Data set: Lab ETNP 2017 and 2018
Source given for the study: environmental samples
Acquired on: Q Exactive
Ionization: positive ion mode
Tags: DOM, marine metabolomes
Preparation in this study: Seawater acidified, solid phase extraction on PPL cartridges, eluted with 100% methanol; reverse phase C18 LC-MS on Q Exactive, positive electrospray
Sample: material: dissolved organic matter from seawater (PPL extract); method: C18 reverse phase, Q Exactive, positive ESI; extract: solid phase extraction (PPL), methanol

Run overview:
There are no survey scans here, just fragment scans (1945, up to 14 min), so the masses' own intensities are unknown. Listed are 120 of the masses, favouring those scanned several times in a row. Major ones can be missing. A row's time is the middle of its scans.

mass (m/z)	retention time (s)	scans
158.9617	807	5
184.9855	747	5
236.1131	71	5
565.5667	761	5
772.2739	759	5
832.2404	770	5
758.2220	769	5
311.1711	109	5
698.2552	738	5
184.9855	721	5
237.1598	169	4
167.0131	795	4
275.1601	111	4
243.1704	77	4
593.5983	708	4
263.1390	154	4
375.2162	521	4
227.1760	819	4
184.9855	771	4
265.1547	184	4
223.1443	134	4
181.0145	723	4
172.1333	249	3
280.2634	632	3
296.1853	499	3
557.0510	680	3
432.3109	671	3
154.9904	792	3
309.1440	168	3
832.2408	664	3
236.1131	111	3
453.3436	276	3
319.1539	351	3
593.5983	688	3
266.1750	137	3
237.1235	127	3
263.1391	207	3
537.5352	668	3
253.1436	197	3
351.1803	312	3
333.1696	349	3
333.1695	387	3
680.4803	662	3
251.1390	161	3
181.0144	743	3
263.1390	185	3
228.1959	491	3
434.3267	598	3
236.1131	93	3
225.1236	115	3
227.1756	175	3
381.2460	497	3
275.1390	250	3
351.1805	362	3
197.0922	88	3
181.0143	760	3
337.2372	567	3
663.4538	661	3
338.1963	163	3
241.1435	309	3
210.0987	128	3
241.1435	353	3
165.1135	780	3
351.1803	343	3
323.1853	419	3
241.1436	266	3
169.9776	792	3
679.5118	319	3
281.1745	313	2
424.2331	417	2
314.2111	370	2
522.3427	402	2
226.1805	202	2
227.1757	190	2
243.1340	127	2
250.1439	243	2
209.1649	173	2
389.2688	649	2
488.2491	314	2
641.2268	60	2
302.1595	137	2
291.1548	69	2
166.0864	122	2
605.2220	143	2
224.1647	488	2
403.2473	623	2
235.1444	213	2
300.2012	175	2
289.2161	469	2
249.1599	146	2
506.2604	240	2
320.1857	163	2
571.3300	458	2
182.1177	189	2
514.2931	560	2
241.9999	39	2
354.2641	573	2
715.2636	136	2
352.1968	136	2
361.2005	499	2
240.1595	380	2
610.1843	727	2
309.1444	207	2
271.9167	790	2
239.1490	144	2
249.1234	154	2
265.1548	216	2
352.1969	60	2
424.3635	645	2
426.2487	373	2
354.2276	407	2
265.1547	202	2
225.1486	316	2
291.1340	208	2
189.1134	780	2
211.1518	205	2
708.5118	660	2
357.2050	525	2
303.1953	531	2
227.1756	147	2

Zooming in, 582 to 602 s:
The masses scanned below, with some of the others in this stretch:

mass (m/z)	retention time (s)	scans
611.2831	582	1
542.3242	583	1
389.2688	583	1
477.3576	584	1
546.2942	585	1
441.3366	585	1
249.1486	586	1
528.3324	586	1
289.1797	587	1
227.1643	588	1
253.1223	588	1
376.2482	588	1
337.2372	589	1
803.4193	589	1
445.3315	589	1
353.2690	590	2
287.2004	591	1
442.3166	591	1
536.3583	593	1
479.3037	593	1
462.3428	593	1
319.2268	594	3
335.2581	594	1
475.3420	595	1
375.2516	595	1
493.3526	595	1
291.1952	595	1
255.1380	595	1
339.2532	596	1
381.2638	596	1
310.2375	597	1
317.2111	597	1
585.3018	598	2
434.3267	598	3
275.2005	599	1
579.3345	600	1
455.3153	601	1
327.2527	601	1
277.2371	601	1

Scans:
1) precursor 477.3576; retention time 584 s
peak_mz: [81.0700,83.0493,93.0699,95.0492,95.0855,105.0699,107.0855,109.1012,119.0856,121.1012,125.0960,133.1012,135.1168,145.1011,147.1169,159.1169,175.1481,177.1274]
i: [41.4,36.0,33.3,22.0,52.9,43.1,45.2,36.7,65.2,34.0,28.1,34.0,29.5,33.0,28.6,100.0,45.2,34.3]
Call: Composition C29H49O5+; not identified further.
Peaks:
- 177.1274 = C12H17O+
- 175.1481 = C13H19+
- 147.1169 = C11H15+
- 135.1168 = C10H15+
- 125.0960 = C8H13O+
- 119.0856 = C9H11+
- 109.1012 = C8H13+
- 107.0855 = C8H11+
- 105.0699 = C8H9+
- 95.0855 = C7H11+
- 95.0492 = C6H7O+
- 93.0699 = C7H9+
- 83.0493 = C5H7O+
- 81.0700 = C6H9+

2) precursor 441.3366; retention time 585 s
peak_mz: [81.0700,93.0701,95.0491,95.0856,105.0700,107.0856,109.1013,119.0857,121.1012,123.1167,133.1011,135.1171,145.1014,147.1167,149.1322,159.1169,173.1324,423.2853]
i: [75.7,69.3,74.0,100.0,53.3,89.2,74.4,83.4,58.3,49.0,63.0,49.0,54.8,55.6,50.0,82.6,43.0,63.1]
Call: Composition C29H45O3+; not identified further.
Peaks:
- 173.1324 = C13H17+
- 149.1322 = C11H17+
- 147.1167 = C11H15+
- 135.1171 = C10H15+
- 123.1167 = C9H15+
- 119.0857 = C9H11+
- 109.1013 = C8H13+
- 107.0856 = C8H11+
- 105.0700 = C8H9+
- 95.0856 = C7H11+
- 95.0491 = C6H7O+
- 93.0701 = C7H9+
- 81.0700 = C6H9+

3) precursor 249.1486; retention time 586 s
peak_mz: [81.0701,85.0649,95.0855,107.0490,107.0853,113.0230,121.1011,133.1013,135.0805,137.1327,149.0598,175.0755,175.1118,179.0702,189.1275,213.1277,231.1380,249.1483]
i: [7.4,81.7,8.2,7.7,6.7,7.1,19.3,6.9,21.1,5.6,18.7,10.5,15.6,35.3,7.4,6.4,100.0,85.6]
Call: Level 3: related to the [M+H-H2O]+ ion of 9a-hydroxy-3,4a,5-trimethyl-5,6,7,8,8a,9-hexahydro-4H-benzo[f][1]benzofuran-2-one, CC1=C2CC3(C)C(C)CCCC3CC2(O)OC1=O, with +O (+15.9949 Da). Ion formula C15H21O3+. Treat the relationship as a lead only.
Peaks:
- 249.1483 = precursor
- 231.1380 = C15H19O2+ (loss of H2O)
- 213.1277 = C15H17O+ (loss of 2 H2O)
- 179.0702 = C10H11O3+ (loss of C5H10)
- 175.1118 = C12H15O+ (loss of C3H6O2)
- 175.0755 = C11H11O2+ (loss of C4H10O)
- 149.0598 = C9H9O2+
- 135.0805 = C9H11O+
- 107.0853 = C8H11+
- 107.0490 = C7H7O+
- 95.0855 = C7H11+
- 85.0649 = C5H9O+
- 81.0701 = C6H9+

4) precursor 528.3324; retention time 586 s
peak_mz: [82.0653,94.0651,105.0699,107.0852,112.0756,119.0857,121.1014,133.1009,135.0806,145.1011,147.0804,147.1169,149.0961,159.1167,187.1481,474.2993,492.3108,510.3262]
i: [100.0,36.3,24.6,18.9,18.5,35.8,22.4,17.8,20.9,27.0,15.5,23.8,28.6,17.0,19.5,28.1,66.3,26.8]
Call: Composition C31H46NO6+; not identified further.
Peaks:
- 492.3108 = C31H42NO4+ (loss of 2 H2O)
- 474.2993 = C31H40NO3+ (loss of 3 H2O)
- 187.1481 = C14H19+
- 149.0961 = C10H13O+
- 147.1169 = C11H15+
- 147.0804 = C10H11O+
- 135.0806 = C9H11O+
- 119.0857 = C9H11+
- 112.0756 = C6H10NO+
- 107.0852 = C8H11+
- 105.0699 = C8H9+
- 94.0651 = C6H8N+
- 82.0653 = C5H8N+

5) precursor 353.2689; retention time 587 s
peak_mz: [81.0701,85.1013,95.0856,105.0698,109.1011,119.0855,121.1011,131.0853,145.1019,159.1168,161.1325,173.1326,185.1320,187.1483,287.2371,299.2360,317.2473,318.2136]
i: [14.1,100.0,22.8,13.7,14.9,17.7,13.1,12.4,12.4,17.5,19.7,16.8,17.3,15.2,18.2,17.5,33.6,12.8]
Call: C21H37O4+; most likely C21H36O4 as [M+H]+. No structure assigned.
Peaks:
- 317.2473 = C21H33O2+ (loss of 2 H2O)
- 299.2360 = C21H31O+ (loss of 3 H2O)
- 287.2371 = C20H31O+
- 187.1483 = C14H19+
- 185.1320 = C14H17+
- 173.1326 = C13H17+
- 161.1325 = C12H17+
- 131.0853 = C10H11+
- 119.0855 = C9H11+
- 109.1011 = C8H13+
- 105.0698 = C8H9+
- 95.0856 = C7H11+
- 85.1013 = C6H13+
- 81.0701 = C6H9+

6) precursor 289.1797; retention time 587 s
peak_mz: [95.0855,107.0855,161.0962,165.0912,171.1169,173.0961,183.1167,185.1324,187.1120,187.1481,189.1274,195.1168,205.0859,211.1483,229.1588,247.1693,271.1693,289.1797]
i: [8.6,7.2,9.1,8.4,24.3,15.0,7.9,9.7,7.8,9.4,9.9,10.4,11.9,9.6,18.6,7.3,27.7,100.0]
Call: Composition C18H25O3+; not identified further.
Peaks:
- 289.1797 = precursor
- 271.1693 = C18H23O2+ (loss of H2O)
- 247.1693 = C16H23O2+ (loss of C2H2O)
- 229.1588 = C16H21O+ (loss of C2H4O2)
- 211.1483 = C16H19+ (loss of C2H6O3)
- 205.0859 = C12H13O3+ (loss of C6H12)
- 195.1168 = C15H15+
- 189.1274 = C13H17O+
- 187.1481 = C14H19+
- 187.1120 = C13H15O+
- 185.1324 = C14H17+
- 183.1167 = C14H15+
- 173.0961 = C12H13O+
- 171.1169 = C13H15+
- 165.0912 = C10H13O2+
- 161.0962 = C11H13O+
- 107.0855 = C8H11+
- 95.0855 = C7H11+

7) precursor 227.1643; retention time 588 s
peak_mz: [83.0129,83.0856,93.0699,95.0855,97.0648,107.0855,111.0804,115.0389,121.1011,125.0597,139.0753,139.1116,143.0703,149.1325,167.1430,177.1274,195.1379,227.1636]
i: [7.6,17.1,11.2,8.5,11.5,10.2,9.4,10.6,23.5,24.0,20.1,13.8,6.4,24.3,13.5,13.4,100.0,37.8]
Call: C13H23O3+; most likely C13H22O3 as [M+H]+. No structure assigned.
Peaks:
- 227.1636 = precursor
- 195.1379 = C12H19O2+ (loss of CH4O)
- 177.1274 = C12H17O+
- 167.1430 = C11H19O+ (loss of C2H4O2)
- 149.1325 = C11H17+ (loss of C2H6O3)
- 143.0703 = C7H11O3+ (loss of C6H12)
- 139.1116 = C9H15O+ (loss of C4H8O2)
- 139.0753 = C8H11O2+ (loss of C5H12O)
- 125.0597 = C7H9O2+
- 115.0389 = C5H7O3+
- 111.0804 = C7H11O+
- 107.0855 = C8H11+
- 97.0648 = C6H9O+
- 95.0855 = C7H11+
- 93.0699 = C7H9+
- 83.0856 = C6H11+
- 83.0129 = C4H3O2+

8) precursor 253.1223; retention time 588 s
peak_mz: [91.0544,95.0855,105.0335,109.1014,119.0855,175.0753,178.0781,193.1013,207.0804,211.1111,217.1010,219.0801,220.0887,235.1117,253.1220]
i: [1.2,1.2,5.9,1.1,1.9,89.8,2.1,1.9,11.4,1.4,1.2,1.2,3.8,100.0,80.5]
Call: C17H17O2+; most likely C17H16O2 as [M+H]+. No structure assigned.
Peaks:
- 253.1220 = precursor
- 235.1117 = C17H15O+ (loss of H2O)
- 207.0804 = C15H11O+ (loss of C2H6O)
- 175.0753 = C11H11O2+ (loss of C6H6)
- 105.0335 = C7H5O+

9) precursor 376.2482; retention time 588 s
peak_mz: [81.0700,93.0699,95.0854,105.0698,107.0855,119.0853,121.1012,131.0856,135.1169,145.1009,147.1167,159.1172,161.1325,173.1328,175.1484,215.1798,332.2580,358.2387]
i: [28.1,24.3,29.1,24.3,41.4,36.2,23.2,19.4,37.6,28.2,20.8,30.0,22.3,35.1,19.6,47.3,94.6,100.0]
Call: Composition C22H34NO4+; not identified further.
Peaks:
- 358.2387 = C22H32NO3+ (loss of H2O)
- 332.2580 = C21H34NO2+ (loss of CO2)
- 215.1798 = C16H23+
- 175.1484 = C13H19+
- 173.1328 = C13H17+
- 161.1325 = C12H17+
- 147.1167 = C11H15+
- 135.1169 = C10H15+
- 131.0856 = C10H11+
- 119.0853 = C9H11+
- 107.0855 = C8H11+
- 105.0698 = C8H9+
- 95.0854 = C7H11+
- 93.0699 = C7H9+
- 81.0700 = C6H9+

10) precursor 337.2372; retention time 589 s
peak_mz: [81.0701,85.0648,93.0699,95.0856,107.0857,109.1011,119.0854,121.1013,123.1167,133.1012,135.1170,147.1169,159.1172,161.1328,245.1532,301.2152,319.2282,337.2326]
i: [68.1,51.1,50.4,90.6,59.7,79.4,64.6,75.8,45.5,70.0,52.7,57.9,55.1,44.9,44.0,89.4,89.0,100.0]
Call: Composition C20H33O4+; not identified further.
Peaks:
- 301.2152 = C20H29O2+ (loss of 2 H2O)
- 161.1328 = C12H17+
- 147.1169 = C11H15+
- 135.1170 = C10H15+
- 123.1167 = C9H15+
- 119.0854 = C9H11+
- 109.1011 = C8H13+
- 107.0857 = C8H11+
- 95.0856 = C7H11+
- 93.0699 = C7H9+
- 85.0648 = C5H9O+
- 81.0701 = C6H9+

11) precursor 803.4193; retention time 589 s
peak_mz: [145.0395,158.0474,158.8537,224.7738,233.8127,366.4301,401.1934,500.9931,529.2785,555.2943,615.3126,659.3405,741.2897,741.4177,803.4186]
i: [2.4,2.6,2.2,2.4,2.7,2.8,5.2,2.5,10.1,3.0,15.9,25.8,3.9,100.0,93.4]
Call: Best ion formula, uncertain: C41H64NaO14+.
Peaks:
- 803.4186 = precursor
- 741.4177 = C40H62NaO11+ (loss of CH2O3)
- 615.3126 = C32H48NaO10+
- 401.1934 = C21H30NaO6+

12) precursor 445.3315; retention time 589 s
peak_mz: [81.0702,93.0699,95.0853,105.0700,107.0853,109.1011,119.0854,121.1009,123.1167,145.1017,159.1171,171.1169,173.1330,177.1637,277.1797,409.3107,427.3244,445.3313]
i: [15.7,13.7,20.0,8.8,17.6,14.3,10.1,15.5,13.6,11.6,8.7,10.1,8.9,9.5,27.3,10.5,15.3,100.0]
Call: Composition C28H45O4+; not identified further.
Peaks:
- 445.3313 = precursor
- 409.3107 = C28H41O2+ (loss of 2 H2O)
- 277.1797 = C17H25O3+
- 177.1637 = C13H21+
- 173.1330 = C13H17+
- 171.1169 = C13H15+
- 123.1167 = C9H15+
- 119.0854 = C9H11+
- 109.1011 = C8H13+
- 107.0853 = C8H11+
- 105.0700 = C8H9+
- 95.0853 = C7H11+
- 93.0699 = C7H9+
- 81.0702 = C6H9+

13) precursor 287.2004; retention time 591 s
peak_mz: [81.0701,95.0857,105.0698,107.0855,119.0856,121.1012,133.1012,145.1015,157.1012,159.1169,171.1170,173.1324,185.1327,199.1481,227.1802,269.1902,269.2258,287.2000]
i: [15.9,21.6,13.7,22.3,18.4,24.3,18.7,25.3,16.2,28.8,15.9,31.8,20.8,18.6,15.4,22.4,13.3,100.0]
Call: Composition C19H27O2+; not identified further.
Peaks:
- 287.2000 = precursor
- 269.1902 = C19H25O+ (loss of H2O)
- 227.1802 = C17H23+ (loss of C2H4O2)
- 199.1481 = C15H19+ (loss of C4H8O2)
- 185.1327 = C14H17+
- 173.1324 = C13H17+
- 171.1170 = C13H15+
- 157.1012 = C12H13+
- 119.0856 = C9H11+
- 107.0855 = C8H11+
- 105.0698 = C8H9+
- 95.0857 = C7H11+
- 81.0701 = C6H9+

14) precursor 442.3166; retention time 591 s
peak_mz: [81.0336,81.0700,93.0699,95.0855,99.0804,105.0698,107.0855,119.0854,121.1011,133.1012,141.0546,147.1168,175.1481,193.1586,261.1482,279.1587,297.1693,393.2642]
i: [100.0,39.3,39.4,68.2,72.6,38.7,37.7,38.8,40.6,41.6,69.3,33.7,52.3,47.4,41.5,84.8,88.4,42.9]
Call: C24H44NO6+; most likely C24H40O6 as [M+NH4]+. No structure assigned.
Peaks:
- 393.2642 = C23H37O5+
- 297.1693 = C16H25O5+
- 193.1586 = C13H21O+
- 175.1481 = C13H19+
- 147.1168 = C11H15+
- 141.0546 = C7H9O3+
- 119.0854 = C9H11+
- 107.0855 = C8H11+
- 105.0698 = C8H9+
- 99.0804 = C6H11O+
- 95.0855 = C7H11+
- 93.0699 = C7H9+
- 81.0700 = C6H9+
- 81.0336 = C5H5O+

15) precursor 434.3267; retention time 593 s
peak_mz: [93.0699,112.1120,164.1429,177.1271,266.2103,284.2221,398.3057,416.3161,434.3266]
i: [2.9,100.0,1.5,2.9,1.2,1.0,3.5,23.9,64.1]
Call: Composition C26H44NO4+; not identified further. Likely class: Steroids and steroid derivatives.
Peaks:
- 434.3266 = precursor
- 416.3161 = C26H42NO3+ (loss of H2O)
- 112.1120 = C7H14N+

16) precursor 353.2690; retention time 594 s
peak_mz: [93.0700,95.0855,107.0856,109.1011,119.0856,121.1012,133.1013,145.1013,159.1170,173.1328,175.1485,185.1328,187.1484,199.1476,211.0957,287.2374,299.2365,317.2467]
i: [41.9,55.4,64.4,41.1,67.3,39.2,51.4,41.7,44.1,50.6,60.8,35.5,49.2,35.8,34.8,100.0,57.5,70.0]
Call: C21H37O4+; most likely C21H36O4 as [M+H]+. No structure assigned.
Peaks:
- 317.2467 = C21H33O2+ (loss of 2 H2O)
- 299.2365 = C21H31O+ (loss of 3 H2O)
- 287.2374 = C20H31O+
- 211.0957 = C11H15O4+
- 187.1484 = C14H19+
- 185.1328 = C14H17+
- 175.1485 = C13H19+
- 173.1328 = C13H17+
- 119.0856 = C9H11+
- 109.1011 = C8H13+
- 107.0856 = C8H11+
- 95.0855 = C7H11+
- 93.0700 = C7H9+

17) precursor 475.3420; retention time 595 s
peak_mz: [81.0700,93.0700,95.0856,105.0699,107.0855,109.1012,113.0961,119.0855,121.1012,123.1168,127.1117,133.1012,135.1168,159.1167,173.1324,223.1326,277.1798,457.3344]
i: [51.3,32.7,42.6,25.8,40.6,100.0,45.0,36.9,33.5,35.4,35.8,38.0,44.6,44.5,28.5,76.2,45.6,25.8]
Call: Composition C29H47O5+; not identified further.
Peaks:
- 277.1798 = C17H25O3+
- 223.1326 = C13H19O3+
- 173.1324 = C13H17+
- 135.1168 = C10H15+
- 127.1117 = C8H15O+
- 123.1168 = C9H15+
- 119.0855 = C9H11+
- 113.0961 = C7H13O+
- 109.1012 = C8H13+
- 107.0855 = C8H11+
- 105.0699 = C8H9+
- 95.0856 = C7H11+
- 93.0700 = C7H9+
- 81.0700 = C6H9+

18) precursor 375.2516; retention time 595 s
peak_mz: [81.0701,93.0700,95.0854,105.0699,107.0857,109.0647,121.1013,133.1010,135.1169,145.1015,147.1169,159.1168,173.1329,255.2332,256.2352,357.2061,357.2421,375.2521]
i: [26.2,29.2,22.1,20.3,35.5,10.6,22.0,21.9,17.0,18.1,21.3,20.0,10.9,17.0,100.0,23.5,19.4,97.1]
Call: Appears at about the same time as scan 5, and together they fit one molecule, C21H36O4, as [M+H]+ there and [M+Na]+ here. That would make the ion C21H36NaO4+.
Peaks:
- 375.2521 = precursor
- 173.1329 = C13H17+
- 147.1169 = C11H15+
- 135.1169 = C10H15+
- 109.0647 = C7H9O+
- 107.0857 = C8H11+
- 105.0699 = C8H9+
- 95.0854 = C7H11+
- 93.0700 = C7H9+
- 81.0701 = C6H9+

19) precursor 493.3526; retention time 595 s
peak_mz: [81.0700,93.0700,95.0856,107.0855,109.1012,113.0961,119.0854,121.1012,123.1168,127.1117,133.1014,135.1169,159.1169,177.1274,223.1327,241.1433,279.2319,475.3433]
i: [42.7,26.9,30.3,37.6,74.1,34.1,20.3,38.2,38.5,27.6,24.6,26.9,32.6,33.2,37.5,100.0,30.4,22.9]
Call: Composition C29H49O6+; not identified further.
Peaks:
- 475.3433 = C29H47O5+ (loss of H2O)
- 279.2319 = C18H31O2+
- 241.1433 = C13H21O4+
- 223.1327 = C13H19O3+
- 177.1274 = C12H17O+
- 135.1169 = C10H15+
- 127.1117 = C8H15O+
- 123.1168 = C9H15+
- 119.0854 = C9H11+
- 113.0961 = C7H13O+
- 109.1012 = C8H13+
- 107.0855 = C8H11+
- 95.0856 = C7H11+
- 93.0700 = C7H9+
- 81.0700 = C6H9+

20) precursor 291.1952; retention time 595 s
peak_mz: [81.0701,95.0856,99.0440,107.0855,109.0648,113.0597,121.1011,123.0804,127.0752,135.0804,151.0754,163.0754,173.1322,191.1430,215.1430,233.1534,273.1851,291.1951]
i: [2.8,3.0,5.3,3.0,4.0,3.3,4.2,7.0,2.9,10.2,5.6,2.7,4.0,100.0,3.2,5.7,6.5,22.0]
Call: Composition C18H27O3+; not identified further.
Peaks:
- 291.1951 = precursor
- 273.1851 = C18H25O2+ (loss of H2O)
- 233.1534 = C15H21O2+ (loss of C3H6O)
- 191.1430 = C13H19O+
- 151.0754 = C9H11O2+
- 135.0804 = C9H11O+
- 123.0804 = C8H11O+
- 109.0648 = C7H9O+
- 99.0440 = C5H7O2+

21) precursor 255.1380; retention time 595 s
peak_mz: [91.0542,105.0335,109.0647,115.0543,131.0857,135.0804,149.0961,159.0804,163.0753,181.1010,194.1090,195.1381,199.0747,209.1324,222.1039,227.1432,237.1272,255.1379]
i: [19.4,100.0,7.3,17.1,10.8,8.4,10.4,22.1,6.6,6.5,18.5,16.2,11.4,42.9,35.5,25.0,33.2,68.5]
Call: Composition C17H19O2+; not identified further.
Peaks:
- 255.1379 = precursor
- 237.1272 = C17H17O+ (loss of H2O)
- 227.1432 = C16H19O+ (loss of CO)
- 222.1039 = C16H14O+•
- 209.1324 = C16H17+ (loss of CH2O2)
- 199.0747 = C13H11O2+ (loss of C4H8)
- 194.1090 = C15H14+•
- 181.1010 = C14H13+ (loss of C3H6O2)
- 163.0753 = C10H11O2+ (loss of C7H8)
- 159.0804 = C11H11O+ (loss of C6H8O)
- 149.0961 = C10H13O+
- 135.0804 = C9H11O+
- 131.0857 = C10H11+
- 115.0543 = C9H7+
- 109.0647 = C7H9O+
- 105.0335 = C7H5O+
- 91.0542 = C7H7+

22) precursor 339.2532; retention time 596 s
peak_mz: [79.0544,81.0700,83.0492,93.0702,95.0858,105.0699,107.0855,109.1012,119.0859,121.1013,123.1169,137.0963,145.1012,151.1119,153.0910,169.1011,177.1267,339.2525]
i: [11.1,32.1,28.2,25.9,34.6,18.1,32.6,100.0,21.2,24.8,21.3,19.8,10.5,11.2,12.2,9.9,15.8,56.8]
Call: C20H35O4+ fits the precursor's mass; [M+H]+ of C20H34O4. Structure not assigned.
Peaks:
- 339.2525 = precursor
- 177.1267 = C12H17O+
- 169.1011 = C13H13+
- 153.0910 = C9H13O2+
- 151.1119 = C10H15O+
- 137.0963 = C9H13O+
- 123.1169 = C9H15+
- 119.0859 = C9H11+
- 109.1012 = C8H13+
- 107.0855 = C8H11+
- 105.0699 = C8H9+
- 95.0858 = C7H11+
- 93.0702 = C7H9+
- 83.0492 = C5H7O+
- 81.0700 = C6H9+
- 79.0544 = C6H7+

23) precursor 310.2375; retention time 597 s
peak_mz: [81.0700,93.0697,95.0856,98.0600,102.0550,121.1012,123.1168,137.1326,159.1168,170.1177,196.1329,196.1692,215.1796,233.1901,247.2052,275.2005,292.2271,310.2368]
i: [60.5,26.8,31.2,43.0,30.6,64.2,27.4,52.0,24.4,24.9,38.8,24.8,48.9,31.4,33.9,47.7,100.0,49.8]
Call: Composition C18H32NO3+; not identified further.
Peaks:
- 310.2368 = precursor
- 292.2271 = C18H30NO2+ (loss of H2O)
- 275.2005 = C18H27O2+ (loss of H2O + NH3)
- 247.2052 = C17H27O+ (loss of CH5NO2)
- 233.1901 = C16H25O+ (loss of C2H7NO2)
- 215.1796 = C16H23+
- 196.1692 = C12H22NO+
- 196.1329 = C11H18NO2+
- 170.1177 = C9H16NO2+
- 137.1326 = C10H17+
- 123.1168 = C9H15+
- 102.0550 = C4H8NO2+
- 98.0600 = C5H8NO+
- 95.0856 = C7H11+
- 93.0697 = C7H9+
- 81.0700 = C6H9+

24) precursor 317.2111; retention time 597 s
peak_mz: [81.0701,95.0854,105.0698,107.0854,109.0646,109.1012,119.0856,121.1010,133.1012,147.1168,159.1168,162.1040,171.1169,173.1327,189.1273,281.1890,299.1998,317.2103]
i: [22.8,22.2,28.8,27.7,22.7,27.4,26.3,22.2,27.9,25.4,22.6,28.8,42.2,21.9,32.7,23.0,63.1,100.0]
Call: Composition C20H29O3+; not identified further.
Peaks:
- 317.2103 = precursor
- 299.1998 = C20H27O2+ (loss of H2O)
- 281.1890 = C20H25O+ (loss of 2 H2O)
- 189.1273 = C13H17O+
- 173.1327 = C13H17+
- 171.1169 = C13H15+
- 162.1040 = C11H14O+•
- 147.1168 = C11H15+
- 119.0856 = C9H11+
- 109.1012 = C8H13+
- 109.0646 = C7H9O+
- 107.0854 = C8H11+
- 105.0698 = C8H9+
- 95.0854 = C7H11+
- 81.0701 = C6H9+

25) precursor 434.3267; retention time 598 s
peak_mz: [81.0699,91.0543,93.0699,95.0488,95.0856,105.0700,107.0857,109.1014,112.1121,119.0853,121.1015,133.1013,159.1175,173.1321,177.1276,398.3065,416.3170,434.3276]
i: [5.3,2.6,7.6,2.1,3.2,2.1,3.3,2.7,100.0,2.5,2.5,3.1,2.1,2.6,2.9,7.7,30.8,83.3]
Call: Composition C26H44NO4+; not identified further. Likely class: Steroids and steroid derivatives.
Peaks:
- 434.3276 = precursor
- 416.3170 = C26H42NO3+ (loss of H2O)
- 398.3065 = C26H40NO2+ (loss of 2 H2O)
- 112.1121 = C7H14N+
- 93.0699 = C7H9+
- 81.0699 = C6H9+

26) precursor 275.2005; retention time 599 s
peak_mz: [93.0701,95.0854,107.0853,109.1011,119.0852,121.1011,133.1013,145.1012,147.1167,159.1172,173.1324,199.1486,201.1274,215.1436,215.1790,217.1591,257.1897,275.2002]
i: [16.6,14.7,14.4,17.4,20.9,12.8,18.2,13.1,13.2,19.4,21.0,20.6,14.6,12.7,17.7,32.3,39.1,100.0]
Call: Composition C18H27O2+; not identified further.
Peaks:
- 275.2002 = precursor
- 257.1897 = C18H25O+ (loss of H2O)
- 217.1591 = C15H21O+ (loss of C3H6O)
- 215.1790 = C16H23+ (loss of C2H4O2)
- 215.1436 = C15H19O+ (loss of C3H8O)
- 201.1274 = C14H17O+ (loss of C4H10O)
- 199.1486 = C15H19+ (loss of C3H8O2)
- 173.1324 = C13H17+
- 147.1167 = C11H15+
- 119.0852 = C9H11+
- 109.1011 = C8H13+
- 107.0853 = C8H11+
- 95.0854 = C7H11+
- 93.0701 = C7H9+

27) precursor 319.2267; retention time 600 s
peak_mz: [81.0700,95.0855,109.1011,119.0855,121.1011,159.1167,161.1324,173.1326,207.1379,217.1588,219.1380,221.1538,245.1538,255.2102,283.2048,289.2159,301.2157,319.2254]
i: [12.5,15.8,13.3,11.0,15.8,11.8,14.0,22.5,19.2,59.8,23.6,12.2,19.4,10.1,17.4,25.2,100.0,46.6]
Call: Composition C20H31O3+; not identified further.
Peaks:
- 319.2254 = precursor
- 301.2157 = C20H29O2+ (loss of H2O)
- 289.2159 = C19H29O2+ (loss of CH2O)
- 283.2048 = C20H27O+ (loss of 2 H2O)
- 255.2102 = C19H27+ (loss of CH2O2 + H2O)
- 245.1538 = C16H21O2+ (loss of C4H10O)
- 221.1538 = C14H21O2+ (loss of C6H10O)
- 219.1380 = C14H19O2+
- 217.1588 = C15H21O+
- 207.1379 = C13H19O2+
- 173.1326 = C13H17+
- 161.1324 = C12H17+
- 119.0855 = C9H11+
- 109.1011 = C8H13+
- 95.0855 = C7H11+
- 81.0700 = C6H9+

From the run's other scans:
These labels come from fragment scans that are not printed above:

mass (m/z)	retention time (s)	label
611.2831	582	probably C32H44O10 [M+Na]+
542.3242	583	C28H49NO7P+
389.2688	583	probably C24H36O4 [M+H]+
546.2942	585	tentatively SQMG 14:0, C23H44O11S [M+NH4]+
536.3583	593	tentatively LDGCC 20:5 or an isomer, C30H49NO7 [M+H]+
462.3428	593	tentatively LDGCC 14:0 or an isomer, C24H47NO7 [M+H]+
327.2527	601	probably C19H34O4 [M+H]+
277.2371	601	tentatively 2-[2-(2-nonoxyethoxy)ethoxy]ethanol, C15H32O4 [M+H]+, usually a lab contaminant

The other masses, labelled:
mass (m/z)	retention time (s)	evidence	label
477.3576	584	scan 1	C29H49O5+
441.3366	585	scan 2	C29H45O3+
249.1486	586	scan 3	C15H21O3+
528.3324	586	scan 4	C31H46NO6+
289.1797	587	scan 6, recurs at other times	C18H25O3+ (perhaps background, or a peak's tail)
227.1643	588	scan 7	probably C13H22O3 [M+H]+
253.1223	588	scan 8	probably C17H16O2 [M+H]+
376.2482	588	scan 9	C22H34NO4+
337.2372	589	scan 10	C20H33O4+
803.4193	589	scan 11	tentatively C41H64NaO14+
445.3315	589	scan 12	C28H45O4+
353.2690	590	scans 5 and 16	probably C21H36O4 [M+H]+
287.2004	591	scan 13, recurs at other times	C19H27O2+ (perhaps background, or a peak's tail)
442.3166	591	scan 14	probably C24H40O6 [M+NH4]+
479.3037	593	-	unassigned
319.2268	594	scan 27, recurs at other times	C20H31O3+ (perhaps background, or a peak's tail)
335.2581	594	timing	probably [M+H-H2O]+ of the molecule that gives 353.2690 (C21H36O4)
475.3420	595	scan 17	C29H47O5+
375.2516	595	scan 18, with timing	probably [M+Na]+ of the molecule that gives 353.2690 (C21H36O4)
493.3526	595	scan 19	C29H49O6+
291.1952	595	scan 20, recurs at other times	C18H27O3+ (perhaps background, or a peak's tail)
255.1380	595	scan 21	C17H19O2+
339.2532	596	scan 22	probably C20H34O4 [M+H]+
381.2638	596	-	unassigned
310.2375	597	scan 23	C18H32NO3+
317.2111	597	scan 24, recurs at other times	C20H29O3+ (perhaps background, or a peak's tail)
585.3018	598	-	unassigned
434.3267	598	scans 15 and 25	C26H44NO4+
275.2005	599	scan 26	C18H27O2+
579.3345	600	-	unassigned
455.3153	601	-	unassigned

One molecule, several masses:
- At 590 s, 3 masses probably come from one molecule, C21H36O4: 353.2690 [M+H]+, 375.2516 [M+Na]+ and 335.2581 [M+H-H2O]+.